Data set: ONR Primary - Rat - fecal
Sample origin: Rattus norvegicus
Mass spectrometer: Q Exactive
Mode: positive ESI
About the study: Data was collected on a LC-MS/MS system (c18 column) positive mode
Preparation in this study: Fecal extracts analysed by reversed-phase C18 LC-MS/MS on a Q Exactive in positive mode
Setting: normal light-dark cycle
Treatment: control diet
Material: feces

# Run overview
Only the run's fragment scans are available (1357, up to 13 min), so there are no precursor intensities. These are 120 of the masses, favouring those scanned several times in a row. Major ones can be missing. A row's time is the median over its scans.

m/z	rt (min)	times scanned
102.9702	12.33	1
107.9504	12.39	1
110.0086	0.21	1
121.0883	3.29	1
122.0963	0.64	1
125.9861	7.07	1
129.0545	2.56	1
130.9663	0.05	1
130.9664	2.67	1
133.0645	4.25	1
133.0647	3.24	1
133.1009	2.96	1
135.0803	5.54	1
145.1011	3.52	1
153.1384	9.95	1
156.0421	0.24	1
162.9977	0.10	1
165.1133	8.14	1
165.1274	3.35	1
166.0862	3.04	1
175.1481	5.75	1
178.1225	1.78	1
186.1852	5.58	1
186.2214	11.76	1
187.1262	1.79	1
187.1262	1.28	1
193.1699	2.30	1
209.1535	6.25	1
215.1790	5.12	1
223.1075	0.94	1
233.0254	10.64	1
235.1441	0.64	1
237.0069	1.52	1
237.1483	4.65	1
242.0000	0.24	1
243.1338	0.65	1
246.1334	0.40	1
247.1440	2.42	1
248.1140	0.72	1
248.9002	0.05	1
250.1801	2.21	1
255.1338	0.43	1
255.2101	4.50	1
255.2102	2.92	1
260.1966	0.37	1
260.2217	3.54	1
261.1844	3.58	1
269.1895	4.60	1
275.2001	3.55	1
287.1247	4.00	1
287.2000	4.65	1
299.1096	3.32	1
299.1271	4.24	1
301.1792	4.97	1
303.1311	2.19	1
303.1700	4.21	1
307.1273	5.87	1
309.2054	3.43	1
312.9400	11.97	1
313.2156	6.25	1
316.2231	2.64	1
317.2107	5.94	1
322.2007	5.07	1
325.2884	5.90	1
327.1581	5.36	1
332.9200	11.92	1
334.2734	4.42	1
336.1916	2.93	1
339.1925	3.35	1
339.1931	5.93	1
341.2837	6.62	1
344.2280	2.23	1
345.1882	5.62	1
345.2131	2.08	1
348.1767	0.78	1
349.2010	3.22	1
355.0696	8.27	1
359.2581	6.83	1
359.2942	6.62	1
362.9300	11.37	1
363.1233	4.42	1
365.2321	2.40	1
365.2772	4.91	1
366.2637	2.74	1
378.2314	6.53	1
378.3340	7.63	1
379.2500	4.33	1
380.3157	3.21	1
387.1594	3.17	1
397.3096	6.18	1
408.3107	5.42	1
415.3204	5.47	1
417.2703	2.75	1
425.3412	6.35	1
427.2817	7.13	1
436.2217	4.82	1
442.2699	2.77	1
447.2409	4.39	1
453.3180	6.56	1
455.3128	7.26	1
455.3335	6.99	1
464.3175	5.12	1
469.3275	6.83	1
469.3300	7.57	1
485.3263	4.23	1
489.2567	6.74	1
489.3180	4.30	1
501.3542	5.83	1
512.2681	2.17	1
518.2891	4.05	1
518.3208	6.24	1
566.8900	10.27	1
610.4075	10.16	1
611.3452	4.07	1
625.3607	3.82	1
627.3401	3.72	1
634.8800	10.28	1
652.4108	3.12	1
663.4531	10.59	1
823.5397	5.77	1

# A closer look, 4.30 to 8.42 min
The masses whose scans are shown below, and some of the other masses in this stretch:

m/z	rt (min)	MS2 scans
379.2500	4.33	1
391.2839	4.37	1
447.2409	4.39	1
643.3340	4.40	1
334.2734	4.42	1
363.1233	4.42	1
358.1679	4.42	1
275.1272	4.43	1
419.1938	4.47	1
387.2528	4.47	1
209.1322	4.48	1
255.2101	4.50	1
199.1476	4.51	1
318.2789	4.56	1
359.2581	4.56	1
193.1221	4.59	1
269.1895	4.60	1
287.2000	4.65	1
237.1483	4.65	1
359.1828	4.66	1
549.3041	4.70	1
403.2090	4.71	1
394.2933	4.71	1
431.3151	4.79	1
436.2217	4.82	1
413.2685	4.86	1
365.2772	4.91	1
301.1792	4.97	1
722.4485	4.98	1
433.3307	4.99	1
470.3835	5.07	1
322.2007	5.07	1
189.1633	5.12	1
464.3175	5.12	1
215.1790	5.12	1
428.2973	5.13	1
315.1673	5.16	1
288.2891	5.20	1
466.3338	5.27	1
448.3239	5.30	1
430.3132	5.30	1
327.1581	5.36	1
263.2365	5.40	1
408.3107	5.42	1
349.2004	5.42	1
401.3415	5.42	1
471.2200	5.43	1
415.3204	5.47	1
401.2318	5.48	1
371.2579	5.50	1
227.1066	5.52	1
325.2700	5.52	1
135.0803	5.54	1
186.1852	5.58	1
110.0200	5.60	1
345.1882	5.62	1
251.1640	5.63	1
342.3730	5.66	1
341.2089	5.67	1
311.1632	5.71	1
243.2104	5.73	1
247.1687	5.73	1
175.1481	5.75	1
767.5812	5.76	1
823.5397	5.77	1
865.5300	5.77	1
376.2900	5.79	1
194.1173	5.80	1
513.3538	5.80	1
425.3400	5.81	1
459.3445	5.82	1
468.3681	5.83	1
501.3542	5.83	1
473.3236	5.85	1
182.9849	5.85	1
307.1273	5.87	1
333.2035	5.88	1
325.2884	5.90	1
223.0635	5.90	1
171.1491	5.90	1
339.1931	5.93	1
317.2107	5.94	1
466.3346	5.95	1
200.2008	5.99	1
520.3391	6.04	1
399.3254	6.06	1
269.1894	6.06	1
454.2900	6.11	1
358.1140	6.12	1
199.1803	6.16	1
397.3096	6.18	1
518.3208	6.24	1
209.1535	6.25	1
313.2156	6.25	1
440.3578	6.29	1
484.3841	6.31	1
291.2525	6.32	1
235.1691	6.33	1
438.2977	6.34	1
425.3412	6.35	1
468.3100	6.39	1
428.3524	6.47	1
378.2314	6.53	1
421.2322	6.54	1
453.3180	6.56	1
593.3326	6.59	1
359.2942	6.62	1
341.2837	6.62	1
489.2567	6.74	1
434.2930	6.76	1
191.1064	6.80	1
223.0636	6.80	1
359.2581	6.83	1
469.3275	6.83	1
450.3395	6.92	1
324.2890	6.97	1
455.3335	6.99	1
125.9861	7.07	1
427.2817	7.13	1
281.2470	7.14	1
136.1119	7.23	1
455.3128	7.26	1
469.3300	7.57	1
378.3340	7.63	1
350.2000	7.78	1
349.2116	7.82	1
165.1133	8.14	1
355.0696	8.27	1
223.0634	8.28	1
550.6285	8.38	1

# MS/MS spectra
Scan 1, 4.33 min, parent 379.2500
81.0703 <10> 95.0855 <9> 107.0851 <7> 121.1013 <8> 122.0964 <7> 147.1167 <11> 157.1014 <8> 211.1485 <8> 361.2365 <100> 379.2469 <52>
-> Low-mass fragments fit 157.1014 C12H13+, 147.1167 C11H15+, 121.1013 C9H13+, 95.0855 C7H11+, 81.0703 C6H9+. No confident formula. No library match.

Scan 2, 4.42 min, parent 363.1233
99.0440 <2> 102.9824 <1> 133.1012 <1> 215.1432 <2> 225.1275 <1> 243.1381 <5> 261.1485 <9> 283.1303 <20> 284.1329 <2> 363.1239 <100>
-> Ion C17H24NaO5S+, likely [M+Na]+ of C17H24O5S; structure open. This ion alone may not settle the call. (p = 0.90)

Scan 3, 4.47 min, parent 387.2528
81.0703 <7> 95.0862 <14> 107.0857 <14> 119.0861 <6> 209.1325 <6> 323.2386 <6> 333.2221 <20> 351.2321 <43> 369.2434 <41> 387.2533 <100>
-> Level 3: related to the [M+H]+ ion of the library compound, CC(CCC(=O)O)C1CCC2C3C(=O)CC4CC(=O)CCC4(C)C3CCC12C, with -H2 (-2.0157 Da). Ion C24H35O4+, neutral C24H34O4. Treat the relationship as a lead only.

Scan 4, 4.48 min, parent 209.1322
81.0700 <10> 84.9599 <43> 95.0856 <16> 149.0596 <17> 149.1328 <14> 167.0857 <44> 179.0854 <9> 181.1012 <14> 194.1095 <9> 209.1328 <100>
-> Composition C16H17+; not identified further. (p = 0.92).
Candidates for C16H18O [M+H-H2O]+, with the chance of each: 2-(4-phenylphenyl)butan-2-ol, CCC(C)(O)c1ccc(-c2ccccc2)cc1 (0.19); 2-(2-phenylphenyl)butan-2-ol, CCC(C)(O)c1ccccc1-c1ccccc1 (0.03); something else (0.78)

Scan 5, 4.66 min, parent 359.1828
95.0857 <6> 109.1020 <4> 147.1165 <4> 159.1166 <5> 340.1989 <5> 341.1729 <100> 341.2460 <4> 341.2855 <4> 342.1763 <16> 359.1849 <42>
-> Ion C19H28NaO5+, likely [M+Na]+ of C19H28O5; structure open. (p = 0.92)

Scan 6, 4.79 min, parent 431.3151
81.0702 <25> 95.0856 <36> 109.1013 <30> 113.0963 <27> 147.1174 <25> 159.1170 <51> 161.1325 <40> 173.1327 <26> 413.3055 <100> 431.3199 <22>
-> Level 3: related to the [M+H-2H2O]+ ion of Muricholic acid, CC(CCC(=O)O)C1CCC2C3C(O)C(O)C4CC(O)CCC4(C)C3CCC12C, with +C3H6O (+58.0419 Da). That gives C27H43O4+. The formula is firmer than the structure.

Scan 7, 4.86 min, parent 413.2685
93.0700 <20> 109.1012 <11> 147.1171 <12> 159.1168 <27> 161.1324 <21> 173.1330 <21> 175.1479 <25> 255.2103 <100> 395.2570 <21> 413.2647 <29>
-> Composition C26H37O4+; not identified further. (p = 0.97)

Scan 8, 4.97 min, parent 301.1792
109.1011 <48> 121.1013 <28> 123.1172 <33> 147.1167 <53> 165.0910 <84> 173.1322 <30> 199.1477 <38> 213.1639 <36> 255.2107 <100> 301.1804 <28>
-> Composition C19H25O3+; not identified further. (p = 0.98)

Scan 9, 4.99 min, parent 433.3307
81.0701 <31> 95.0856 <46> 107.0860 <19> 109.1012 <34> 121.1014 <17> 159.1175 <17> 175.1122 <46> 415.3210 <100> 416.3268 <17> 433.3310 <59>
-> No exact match. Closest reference: ChenoDeoxyCholic acid, CC(CCC(=O)O)C1CCC2C3C(O)CC4CC(O)CCC4(C)C3CCC12C ([M+H-H2O]+ 375.2894), shifted by +58.0419 (+C3H6O). That gives C27H45O4+. The formula is firmer than the structure.

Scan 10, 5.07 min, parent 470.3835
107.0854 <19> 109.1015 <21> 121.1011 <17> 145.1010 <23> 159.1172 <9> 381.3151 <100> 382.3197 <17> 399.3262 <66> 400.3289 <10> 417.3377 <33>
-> Ion C27H52NO5+, likely [M+NH4]+ of C27H48O5; structure open. (p = 0.98). Likely class: Steroids and steroid derivatives.
Candidates for C27H48O5 [M+NH4]+, with the chance of each: 5beta-Bufol, CC(CCCC(C)(O)CO)C1CCC2C3C(O)CC4CC(O)CCC4(C)C3CC(O)C12C (0.14); 5b-Cholestane-3a,7a,12a,24,25-pentol, CC(CCC(O)C(C)(C)O)C1CCC2C3C(O)CC4CC(O)CCC4(C)C3CC(O)C12C (0.08); 5b-Cholestane-3a,7a,12a,23R,25-pentol, CC(CC(O)CC(C)(C)O)C1CCC2C3C(O)CC4CC(O)CCC4(C)C3CC(O)C12C (0.05); 5beta-cholestane-3alpha,7alpha,12alpha,24,26-pentol, CC(CO)C(O)CCC(C)C1CCC2C3C(O)CC4CC(O)CCC4(C)C3CC(O)C12C (0.04); something else (0.69)

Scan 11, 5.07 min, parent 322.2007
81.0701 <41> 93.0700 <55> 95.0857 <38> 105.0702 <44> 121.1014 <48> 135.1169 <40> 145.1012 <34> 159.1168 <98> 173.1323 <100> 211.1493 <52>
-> Composition C18H28NO4+; not identified further. (p = 0.99)

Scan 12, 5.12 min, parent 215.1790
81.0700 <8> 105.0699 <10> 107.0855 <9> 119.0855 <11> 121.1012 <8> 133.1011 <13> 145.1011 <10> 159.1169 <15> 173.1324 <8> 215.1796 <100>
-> Composition C16H23+; not identified further. Possibly formed in the source. (p = 1.00)

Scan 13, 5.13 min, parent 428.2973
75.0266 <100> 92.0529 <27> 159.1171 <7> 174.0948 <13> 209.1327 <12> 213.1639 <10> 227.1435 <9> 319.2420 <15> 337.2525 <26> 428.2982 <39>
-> Tentative composition C27H42NOS+. (p = 0.51)

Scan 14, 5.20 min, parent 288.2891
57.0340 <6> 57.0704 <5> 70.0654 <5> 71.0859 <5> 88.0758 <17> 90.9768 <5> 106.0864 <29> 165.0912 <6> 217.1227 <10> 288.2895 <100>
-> Composition C17H38NO2+; not identified further. (p = 0.91)

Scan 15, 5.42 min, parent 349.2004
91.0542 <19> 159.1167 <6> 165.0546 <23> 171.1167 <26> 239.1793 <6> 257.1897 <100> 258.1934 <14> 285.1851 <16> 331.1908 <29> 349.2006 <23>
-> Ion C20H29O5+, likely [M+H]+ of C20H28O5; structure open. (p = 0.92).
Candidates for C20H28O5 [M+H]+, with the chance of each: Gibberellin A14, C=C1CC23CC1CCC2C1(C)CCC(O)C(C)(C(=O)O)C1C3C(=O)O (0.27); something else (0.73)

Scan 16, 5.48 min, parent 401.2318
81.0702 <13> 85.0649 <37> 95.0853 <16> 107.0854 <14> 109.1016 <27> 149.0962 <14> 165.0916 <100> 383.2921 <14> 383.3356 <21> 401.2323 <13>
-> Composition C24H33O5+; not identified further. (p = 0.95) Likely class: Prenol lipids.

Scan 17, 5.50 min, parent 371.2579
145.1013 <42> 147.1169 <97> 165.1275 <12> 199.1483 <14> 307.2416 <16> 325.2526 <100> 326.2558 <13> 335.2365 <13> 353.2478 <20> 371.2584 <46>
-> Composition C24H35O3+; not identified further. (p = 1.00) Likely class: Steroids and steroid derivatives.

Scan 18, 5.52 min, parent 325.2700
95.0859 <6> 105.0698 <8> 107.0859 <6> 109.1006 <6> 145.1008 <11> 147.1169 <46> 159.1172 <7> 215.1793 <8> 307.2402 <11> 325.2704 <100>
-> Low-mass fragments fit 109.1006 C8H13+, 107.0859 C8H11+, 105.0698 C8H9+, 95.0859 C7H11+. No confident formula. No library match.

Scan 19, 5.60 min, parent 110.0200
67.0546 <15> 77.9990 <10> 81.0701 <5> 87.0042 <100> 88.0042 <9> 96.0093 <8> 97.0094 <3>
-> No confident formula. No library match.

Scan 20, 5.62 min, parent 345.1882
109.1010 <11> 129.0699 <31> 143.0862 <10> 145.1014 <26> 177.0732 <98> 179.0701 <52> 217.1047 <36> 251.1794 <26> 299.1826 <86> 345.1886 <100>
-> Precursor loses CH2O2 to 299.1826. Ion C21H29O2S+, likely [M+H]+ of C21H28O2S; structure open. (p = 0.86)

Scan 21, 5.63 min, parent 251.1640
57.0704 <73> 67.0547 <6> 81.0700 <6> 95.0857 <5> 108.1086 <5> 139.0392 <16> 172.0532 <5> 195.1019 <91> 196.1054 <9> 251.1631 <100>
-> Precursor loses C4H8 to 195.1019. [M+H]+ of C15H22O3, probably 3,5-Di-Tert-Butyl-4-Hydroxybenzoic Acid, CC(C)(C)c1cc(C(=O)O)cc(C(C)(C)C)c1O. (p = 0.70). Likely class: Benzene and substituted derivatives.
Candidates for C15H22O3 [M+H]+, with the chance of each: 3,5-Di-Tert-Butyl-4-Hydroxybenzoic Acid, CC(C)(C)c1cc(C(=O)O)cc(C(C)(C)C)c1O (0.70); something else (0.30)

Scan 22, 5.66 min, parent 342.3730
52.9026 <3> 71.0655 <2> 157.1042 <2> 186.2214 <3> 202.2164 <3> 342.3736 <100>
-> Composition C22H48NO+; not identified further.

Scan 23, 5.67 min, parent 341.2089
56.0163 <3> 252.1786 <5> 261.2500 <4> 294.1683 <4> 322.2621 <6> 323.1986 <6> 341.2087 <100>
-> Precursor loses H2O to 323.1986. Tentative composition C20H30NaO3+. A better scan would help confirm this.

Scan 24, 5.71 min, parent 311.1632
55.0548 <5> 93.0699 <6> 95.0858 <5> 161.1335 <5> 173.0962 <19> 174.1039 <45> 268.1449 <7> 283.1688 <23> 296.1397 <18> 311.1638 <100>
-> Precursor loses CO to 283.1688. Tentative composition C20H23O3+. (p = 0.74)

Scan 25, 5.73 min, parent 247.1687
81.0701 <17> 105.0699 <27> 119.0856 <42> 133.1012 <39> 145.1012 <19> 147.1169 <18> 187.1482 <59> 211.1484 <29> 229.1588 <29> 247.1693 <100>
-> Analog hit: 7-methylidene-10-oxo-4-propan-2-ylundec-5-enoic acid | C=C(C=CC(CCC(=O)O)C(C)C)CCC(C)=O | [M+H-H2O]+ | delta +12.0000 | +C. That gives C16H23O2+. The formula is firmer than the structure.

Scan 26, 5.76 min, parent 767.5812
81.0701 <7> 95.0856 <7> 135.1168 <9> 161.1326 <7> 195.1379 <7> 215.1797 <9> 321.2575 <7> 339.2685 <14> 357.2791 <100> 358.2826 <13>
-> [M+H]+ of C48H78O7; a weak lead is CC(CCC(=O)OC1CCC2(C)C(CCC3C2CC(O)C2(C)C(C(C)CCC(=O)O)CCC32)C1)C1CCC2C3CCC4CC(O)CCC4(C)C3CC(O)C12C or something close to it. (p = 0.51) Likely class: Steroids and steroid derivatives.

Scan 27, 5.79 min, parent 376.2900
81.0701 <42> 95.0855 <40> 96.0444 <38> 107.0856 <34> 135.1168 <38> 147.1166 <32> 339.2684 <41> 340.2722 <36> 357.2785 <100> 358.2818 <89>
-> Low-mass fragments fit 135.1168 C10H15+, 107.0856 C8H11+, 96.0444 C5H6NO+, 95.0855 C7H11+, 81.0701 C6H9+. No confident formula. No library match.

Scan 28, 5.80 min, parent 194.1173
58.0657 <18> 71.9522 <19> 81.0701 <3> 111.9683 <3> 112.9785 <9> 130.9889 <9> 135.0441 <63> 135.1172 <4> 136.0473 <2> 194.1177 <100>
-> Precursor loses C3H9N to 135.0441. Ion C11H16NO2+, likely [M]+ of C11H16NO2; structure open. (p = 0.80).
Candidates for C11H16NO2 [M]+, with the chance of each: (4-carboxyphenyl)methyl-trimethylazanium, C[N+](C)(C)Cc1ccc(C(=O)O)cc1 (0.48); (3-carboxyphenyl)methyl-trimethylazanium, C[N+](C)(C)Cc1cccc(C(=O)O)c1 (0.03); something else (0.49)

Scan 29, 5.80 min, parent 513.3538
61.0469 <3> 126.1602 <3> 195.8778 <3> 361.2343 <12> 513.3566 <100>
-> Ion C30H50NaO5+, likely [M+Na]+ of C30H50O5; structure open. (p = 0.77)

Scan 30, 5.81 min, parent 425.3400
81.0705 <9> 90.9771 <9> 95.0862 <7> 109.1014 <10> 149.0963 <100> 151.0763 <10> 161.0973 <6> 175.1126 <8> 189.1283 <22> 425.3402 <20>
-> Tentatively alpha-Tocotrienol, CC(C)=CCCC(C)=CCCC(C)=CCCC1(C)CCc2c(C)c(O)c(C)c(C)c2O1 (C29H44O2, [M+H]+). (p = 0.62).
Candidates for C29H44O2 [M+H]+, with the chance of each: alpha-Tocotrienol, CC(C)=CCCC(C)=CCCC(C)=CCCC1(C)CCc2c(C)c(O)c(C)c(C)c2O1 (0.62); something else (0.38)

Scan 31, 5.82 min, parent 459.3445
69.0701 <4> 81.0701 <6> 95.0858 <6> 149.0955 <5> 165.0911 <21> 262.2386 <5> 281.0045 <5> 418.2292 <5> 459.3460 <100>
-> Tentative composition C29H47O4+. A better scan would help confirm this. (p = 0.69).
Candidates for C29H46O4 [M+H]+, with the chance of each: CC(C)CCCC(C)C1CCC2C3C(=O)C=C4CC(O)(CC(=O)O)CCC4(C)C3CCC12C (0.10); something else (0.90)

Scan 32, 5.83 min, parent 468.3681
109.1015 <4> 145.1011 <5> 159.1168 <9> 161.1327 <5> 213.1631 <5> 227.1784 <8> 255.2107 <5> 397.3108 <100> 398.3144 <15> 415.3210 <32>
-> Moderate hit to trihydroxycholestanoic acid, CC(CCCC(C)C1CCC2C3C(O)CC4CC(O)CCC4(C)C3CC(O)C12C)C(=O)O; C27H46O5 as [M+NH4]+. The formula is firmer than the structure.

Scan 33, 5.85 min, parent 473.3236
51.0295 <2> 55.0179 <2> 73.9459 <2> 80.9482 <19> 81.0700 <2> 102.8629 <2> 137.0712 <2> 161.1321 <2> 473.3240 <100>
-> Appears at about the same time as scan 32, and together they fit one molecule, C27H46O5, as [M+NH4]+ there and [M+Na]+ here. So this ion is probably C27H46NaO5+.

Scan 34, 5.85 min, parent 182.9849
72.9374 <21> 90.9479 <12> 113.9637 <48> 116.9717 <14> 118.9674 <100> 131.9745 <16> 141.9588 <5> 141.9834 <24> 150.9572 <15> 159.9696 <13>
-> Reads as inorganic or metal-containing ion. (p = 0.80)

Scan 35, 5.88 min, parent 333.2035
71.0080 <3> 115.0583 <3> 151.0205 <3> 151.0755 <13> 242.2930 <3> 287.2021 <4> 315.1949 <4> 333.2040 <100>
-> Tentative composition C18H30NaO4+.

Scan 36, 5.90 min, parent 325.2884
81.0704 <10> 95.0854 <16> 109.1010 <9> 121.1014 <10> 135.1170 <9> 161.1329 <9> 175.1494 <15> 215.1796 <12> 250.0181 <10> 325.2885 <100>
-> Tentative composition C24H37+. (p = 0.55)

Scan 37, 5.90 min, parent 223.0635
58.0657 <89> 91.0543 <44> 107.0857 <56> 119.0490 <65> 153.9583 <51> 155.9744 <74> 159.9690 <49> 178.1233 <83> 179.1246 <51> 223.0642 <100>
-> Reads as inorganic or metal-containing ion. A better scan would help confirm this. (p = 0.78)

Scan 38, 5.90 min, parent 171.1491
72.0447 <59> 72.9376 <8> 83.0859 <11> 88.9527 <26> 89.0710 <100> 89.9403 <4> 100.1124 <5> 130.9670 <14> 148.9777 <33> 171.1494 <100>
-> Composition C9H19N2O+; not identified further. (p = 0.96).
Candidates for C9H18N2O [M+H]+, with the chance of each: 3-Cyclohexyl-1,1-dimethylurea, CN(C)C(=O)NC1CCCCC1 (0.37); something else (0.63)

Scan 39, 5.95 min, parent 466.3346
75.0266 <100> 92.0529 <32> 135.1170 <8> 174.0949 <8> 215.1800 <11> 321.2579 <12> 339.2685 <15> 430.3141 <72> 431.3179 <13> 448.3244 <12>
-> Ion C27H48NO3S+, likely [M+H]+ of C27H47NO3S; structure open. (p = 0.84). Likely class: Steroids and steroid derivatives.
Candidates for C27H47NO3S [M+H]+, with the chance of each: CSCCNC(=O)CCC(C)C1CCC2C3CCC4CC(O)CCC4(C)C3CC(O)C12C (0.16); CSCCNC(=O)CCC(C)C1CCC2C3C(O)CC4CC(O)CCC4(C)C3CCC12C (0.11); CSCCNC(=O)CCC(C)C1CCC2C3CC(O)C4CC(O)CCC4(C)C3CCC12C (in silico) (0.03); something else (0.70)

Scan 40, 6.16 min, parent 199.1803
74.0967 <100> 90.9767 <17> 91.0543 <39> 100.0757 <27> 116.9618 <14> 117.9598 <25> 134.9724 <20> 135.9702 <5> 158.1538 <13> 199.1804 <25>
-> Ion C11H23N2O+, likely [M+H]+ of C11H22N2O; structure open. (p = 0.92). Likely class: Organic carbonic acids and derivatives.
Candidates for C11H22N2O [M+H]+, with the chance of each: 3-cyclohexyl-1,1-diethylurea, CCN(CC)C(=O)NC1CCCCC1 (0.38); something else (0.62)

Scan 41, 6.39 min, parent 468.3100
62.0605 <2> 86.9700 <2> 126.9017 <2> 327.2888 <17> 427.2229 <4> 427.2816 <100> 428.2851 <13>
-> Candidate ion formulas, none certain: C22H47NO7P+, score 0.15. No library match.

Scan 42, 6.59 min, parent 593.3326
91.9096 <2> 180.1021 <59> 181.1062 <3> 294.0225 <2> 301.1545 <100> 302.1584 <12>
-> Composition C33H45N4O6+; not identified further. (p = 1.00) Likely class: Tetrapyrroles and derivatives.

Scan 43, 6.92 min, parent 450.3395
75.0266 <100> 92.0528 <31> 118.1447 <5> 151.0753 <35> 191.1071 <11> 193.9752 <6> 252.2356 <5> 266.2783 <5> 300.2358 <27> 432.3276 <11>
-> Ion C27H48NO2S+, likely [M+H]+ of C27H47NO2S; structure open. (p = 0.96). Likely class: Steroids and steroid derivatives.
Candidates for C27H47NO2S [M+H]+, with the chance of each: CSCCNC(=O)CCC(C)C1CCC2C3CCC4CC(O)CCC4(C)C3CCC12C (in silico) (0.21); something else (0.79)

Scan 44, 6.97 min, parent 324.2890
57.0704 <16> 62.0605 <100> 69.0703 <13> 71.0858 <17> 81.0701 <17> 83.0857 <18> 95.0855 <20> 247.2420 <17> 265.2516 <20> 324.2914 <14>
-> Level 3: NAE 18:2 | C20H37NO2 | [M+H]+. Double-bond position and branching are not determined.

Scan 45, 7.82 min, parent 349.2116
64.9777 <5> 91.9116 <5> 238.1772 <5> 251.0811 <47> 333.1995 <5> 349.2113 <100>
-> Tentative composition C19H29N2O4+.

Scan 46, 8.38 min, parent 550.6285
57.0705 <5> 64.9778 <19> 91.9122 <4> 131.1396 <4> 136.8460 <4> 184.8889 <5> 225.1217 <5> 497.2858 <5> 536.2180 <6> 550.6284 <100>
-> Tentative composition C38H80N+.

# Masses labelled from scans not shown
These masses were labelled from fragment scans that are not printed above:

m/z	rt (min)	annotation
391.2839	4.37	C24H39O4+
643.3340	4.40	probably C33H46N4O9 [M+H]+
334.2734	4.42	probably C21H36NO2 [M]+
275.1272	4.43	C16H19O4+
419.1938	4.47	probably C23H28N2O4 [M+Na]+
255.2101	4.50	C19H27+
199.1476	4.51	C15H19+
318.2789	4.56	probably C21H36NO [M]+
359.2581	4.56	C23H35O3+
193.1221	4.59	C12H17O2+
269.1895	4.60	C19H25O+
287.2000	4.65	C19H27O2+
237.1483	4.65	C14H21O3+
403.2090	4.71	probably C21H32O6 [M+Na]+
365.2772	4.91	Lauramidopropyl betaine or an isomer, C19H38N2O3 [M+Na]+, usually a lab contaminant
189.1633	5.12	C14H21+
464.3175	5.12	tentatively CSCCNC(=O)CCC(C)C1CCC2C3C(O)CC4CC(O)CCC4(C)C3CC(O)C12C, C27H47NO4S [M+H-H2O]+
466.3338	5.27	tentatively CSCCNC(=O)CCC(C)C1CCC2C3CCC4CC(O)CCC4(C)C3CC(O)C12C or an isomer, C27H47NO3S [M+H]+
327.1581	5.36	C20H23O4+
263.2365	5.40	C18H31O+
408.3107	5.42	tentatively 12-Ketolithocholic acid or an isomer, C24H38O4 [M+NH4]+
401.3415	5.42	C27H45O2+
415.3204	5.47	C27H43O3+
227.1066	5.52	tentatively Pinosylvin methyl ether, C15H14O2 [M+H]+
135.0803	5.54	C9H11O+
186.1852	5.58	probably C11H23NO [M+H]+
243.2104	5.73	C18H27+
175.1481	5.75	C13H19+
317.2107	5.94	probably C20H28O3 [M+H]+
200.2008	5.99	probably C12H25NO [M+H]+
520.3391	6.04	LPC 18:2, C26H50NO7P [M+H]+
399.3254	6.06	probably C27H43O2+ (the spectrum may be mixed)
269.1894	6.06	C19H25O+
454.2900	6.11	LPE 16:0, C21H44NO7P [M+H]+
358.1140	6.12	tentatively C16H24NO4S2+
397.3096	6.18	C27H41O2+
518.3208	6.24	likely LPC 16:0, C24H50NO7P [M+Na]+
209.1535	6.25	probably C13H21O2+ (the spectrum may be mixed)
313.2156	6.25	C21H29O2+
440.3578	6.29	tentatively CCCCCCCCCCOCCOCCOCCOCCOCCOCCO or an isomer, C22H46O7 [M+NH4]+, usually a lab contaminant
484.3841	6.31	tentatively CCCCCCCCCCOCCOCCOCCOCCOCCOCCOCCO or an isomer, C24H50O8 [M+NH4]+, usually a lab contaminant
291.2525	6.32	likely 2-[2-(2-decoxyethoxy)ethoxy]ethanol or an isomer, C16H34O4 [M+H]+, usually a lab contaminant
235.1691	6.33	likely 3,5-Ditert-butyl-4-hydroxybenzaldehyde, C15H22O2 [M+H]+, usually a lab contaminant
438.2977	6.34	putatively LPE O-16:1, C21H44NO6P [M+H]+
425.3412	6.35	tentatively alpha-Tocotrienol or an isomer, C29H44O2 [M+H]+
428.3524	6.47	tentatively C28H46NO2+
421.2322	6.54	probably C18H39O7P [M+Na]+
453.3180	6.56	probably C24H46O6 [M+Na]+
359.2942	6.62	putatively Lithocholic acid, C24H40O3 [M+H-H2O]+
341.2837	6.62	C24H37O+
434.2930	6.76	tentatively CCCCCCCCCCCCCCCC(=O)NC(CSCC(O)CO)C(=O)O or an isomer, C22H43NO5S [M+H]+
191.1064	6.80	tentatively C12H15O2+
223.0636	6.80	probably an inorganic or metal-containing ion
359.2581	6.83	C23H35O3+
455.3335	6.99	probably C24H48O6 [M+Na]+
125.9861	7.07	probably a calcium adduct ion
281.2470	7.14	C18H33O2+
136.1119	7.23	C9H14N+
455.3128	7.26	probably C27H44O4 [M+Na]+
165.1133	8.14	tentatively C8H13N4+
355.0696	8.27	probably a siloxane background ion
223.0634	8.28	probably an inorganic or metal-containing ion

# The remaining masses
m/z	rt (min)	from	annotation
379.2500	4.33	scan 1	not assigned
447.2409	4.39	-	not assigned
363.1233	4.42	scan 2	probably C17H24O5S [M+Na]+
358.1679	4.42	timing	probably [M+NH4]+ of the molecule that gives 363.1233 (C17H24O5S)
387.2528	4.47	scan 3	probably C24H34O4 [M+H]+
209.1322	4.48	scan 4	C16H17+
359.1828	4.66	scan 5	probably C19H28O5 [M+Na]+
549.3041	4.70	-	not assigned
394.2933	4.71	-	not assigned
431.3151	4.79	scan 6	C27H43O4+
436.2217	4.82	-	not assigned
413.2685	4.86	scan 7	C26H37O4+
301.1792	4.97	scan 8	C19H25O3+
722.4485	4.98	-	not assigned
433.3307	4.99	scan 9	C27H45O4+
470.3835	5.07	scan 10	probably C27H48O5 [M+NH4]+
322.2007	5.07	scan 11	C18H28NO4+
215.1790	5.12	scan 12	C16H23+
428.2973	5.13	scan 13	tentatively C27H42NOS+
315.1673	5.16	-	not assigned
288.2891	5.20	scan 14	C17H38NO2+
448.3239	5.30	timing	probably [M+H-H2O]+ of the molecule that gives 466.3338 (C27H47NO3S)
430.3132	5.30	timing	probably [M+H-2H2O]+ of the molecule that gives 466.3338 (C27H47NO3S)
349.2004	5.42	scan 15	probably C20H28O5 [M+H]+
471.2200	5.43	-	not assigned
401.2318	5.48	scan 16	C24H33O5+
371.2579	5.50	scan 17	C24H35O3+
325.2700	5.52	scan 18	not assigned
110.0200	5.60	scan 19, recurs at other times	not assigned (perhaps background, or a peak's tail)
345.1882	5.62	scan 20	probably C21H28O2S [M+H]+
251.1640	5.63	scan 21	likely 3,5-Di-Tert-Butyl-4-Hydroxybenzoic Acid, C15H22O3 [M+H]+, usually a lab contaminant
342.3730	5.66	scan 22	probably C22H48NO+
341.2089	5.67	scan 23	tentatively C20H30NaO3+
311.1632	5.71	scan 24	tentatively C20H23O3+
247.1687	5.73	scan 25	C16H23O2+
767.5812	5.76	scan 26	tentatively CC(CCC(=O)OC1CCC2(C)C(CCC3C2CC(O)C2(C)C(C(C)CCC(=O)O)CCC32)C1)C1CCC2C3CCC4CC(O)CCC4(C)C3CC(O)C12C or an isomer, C48H78O7 [M+H]+
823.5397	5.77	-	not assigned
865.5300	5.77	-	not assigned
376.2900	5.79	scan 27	not assigned
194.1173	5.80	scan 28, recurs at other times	probably C11H16NO2 [M]+ (perhaps background, or a peak's tail)
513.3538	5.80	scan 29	probably C30H50O5 [M+Na]+
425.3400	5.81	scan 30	tentatively alpha-Tocotrienol, C29H44O2 [M+H]+
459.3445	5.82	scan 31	tentatively C29H47O4+
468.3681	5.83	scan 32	tentatively trihydroxycholestanoic acid or an isomer, C27H46O5 [M+NH4]+
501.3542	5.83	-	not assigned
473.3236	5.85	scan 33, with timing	probably [M+Na]+ of the molecule that gives 468.3681 (tentatively trihydroxycholestanoic acid or an isomer)
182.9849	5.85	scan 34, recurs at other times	probably an inorganic or metal-containing ion (perhaps background, or a peak's tail)
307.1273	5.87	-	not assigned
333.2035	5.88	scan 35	tentatively C18H30NaO4+
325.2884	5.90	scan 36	tentatively C24H37+
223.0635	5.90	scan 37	probably an inorganic or metal-containing ion
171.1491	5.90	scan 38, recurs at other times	C9H19N2O+ (perhaps background, or a peak's tail)
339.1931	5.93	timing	probably [M+Na]+ of the molecule that gives 317.2107 (C20H28O3)
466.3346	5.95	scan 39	probably C27H47NO3S [M+H]+
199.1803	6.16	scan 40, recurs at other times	probably C11H22N2O [M+H]+ (perhaps background, or a peak's tail)
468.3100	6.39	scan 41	not assigned
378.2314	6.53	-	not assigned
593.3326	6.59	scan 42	C33H45N4O6+
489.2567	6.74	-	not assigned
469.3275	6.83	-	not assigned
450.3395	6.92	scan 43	probably C27H47NO2S [M+H]+
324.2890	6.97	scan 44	NAE 18:2, C20H37NO2 [M+H]+
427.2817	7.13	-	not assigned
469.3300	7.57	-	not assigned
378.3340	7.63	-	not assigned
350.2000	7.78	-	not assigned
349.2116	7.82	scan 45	tentatively C19H29N2O4+
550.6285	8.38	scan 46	tentatively C38H80N+

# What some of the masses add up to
- At 4.42 min, 2 masses probably come from one molecule, C17H24O5S: 363.1233 [M+Na]+ and 358.1679 [M+NH4]+.
- At 5.27 min, 3 masses probably come from one molecule, tentatively CSCCNC(=O)CCC(C)C1CCC2C3CCC4CC(O)CCC4(C)C3CC(O)C12C or an isomer (C27H47NO3S): 466.3338 [M+H]+, 448.3239 [M+H-H2O]+ and 430.3132 [M+H-2H2O]+.
- At 5.83 min, 2 masses probably come from one molecule, tentatively trihydroxycholestanoic acid or an isomer (C27H46O5): 468.3681 [M+NH4]+ and 473.3236 [M+Na]+.
- At 5.94 min, 2 masses probably come from one molecule, C20H28O3: 317.2107 [M+H]+ and 339.1931 [M+Na]+.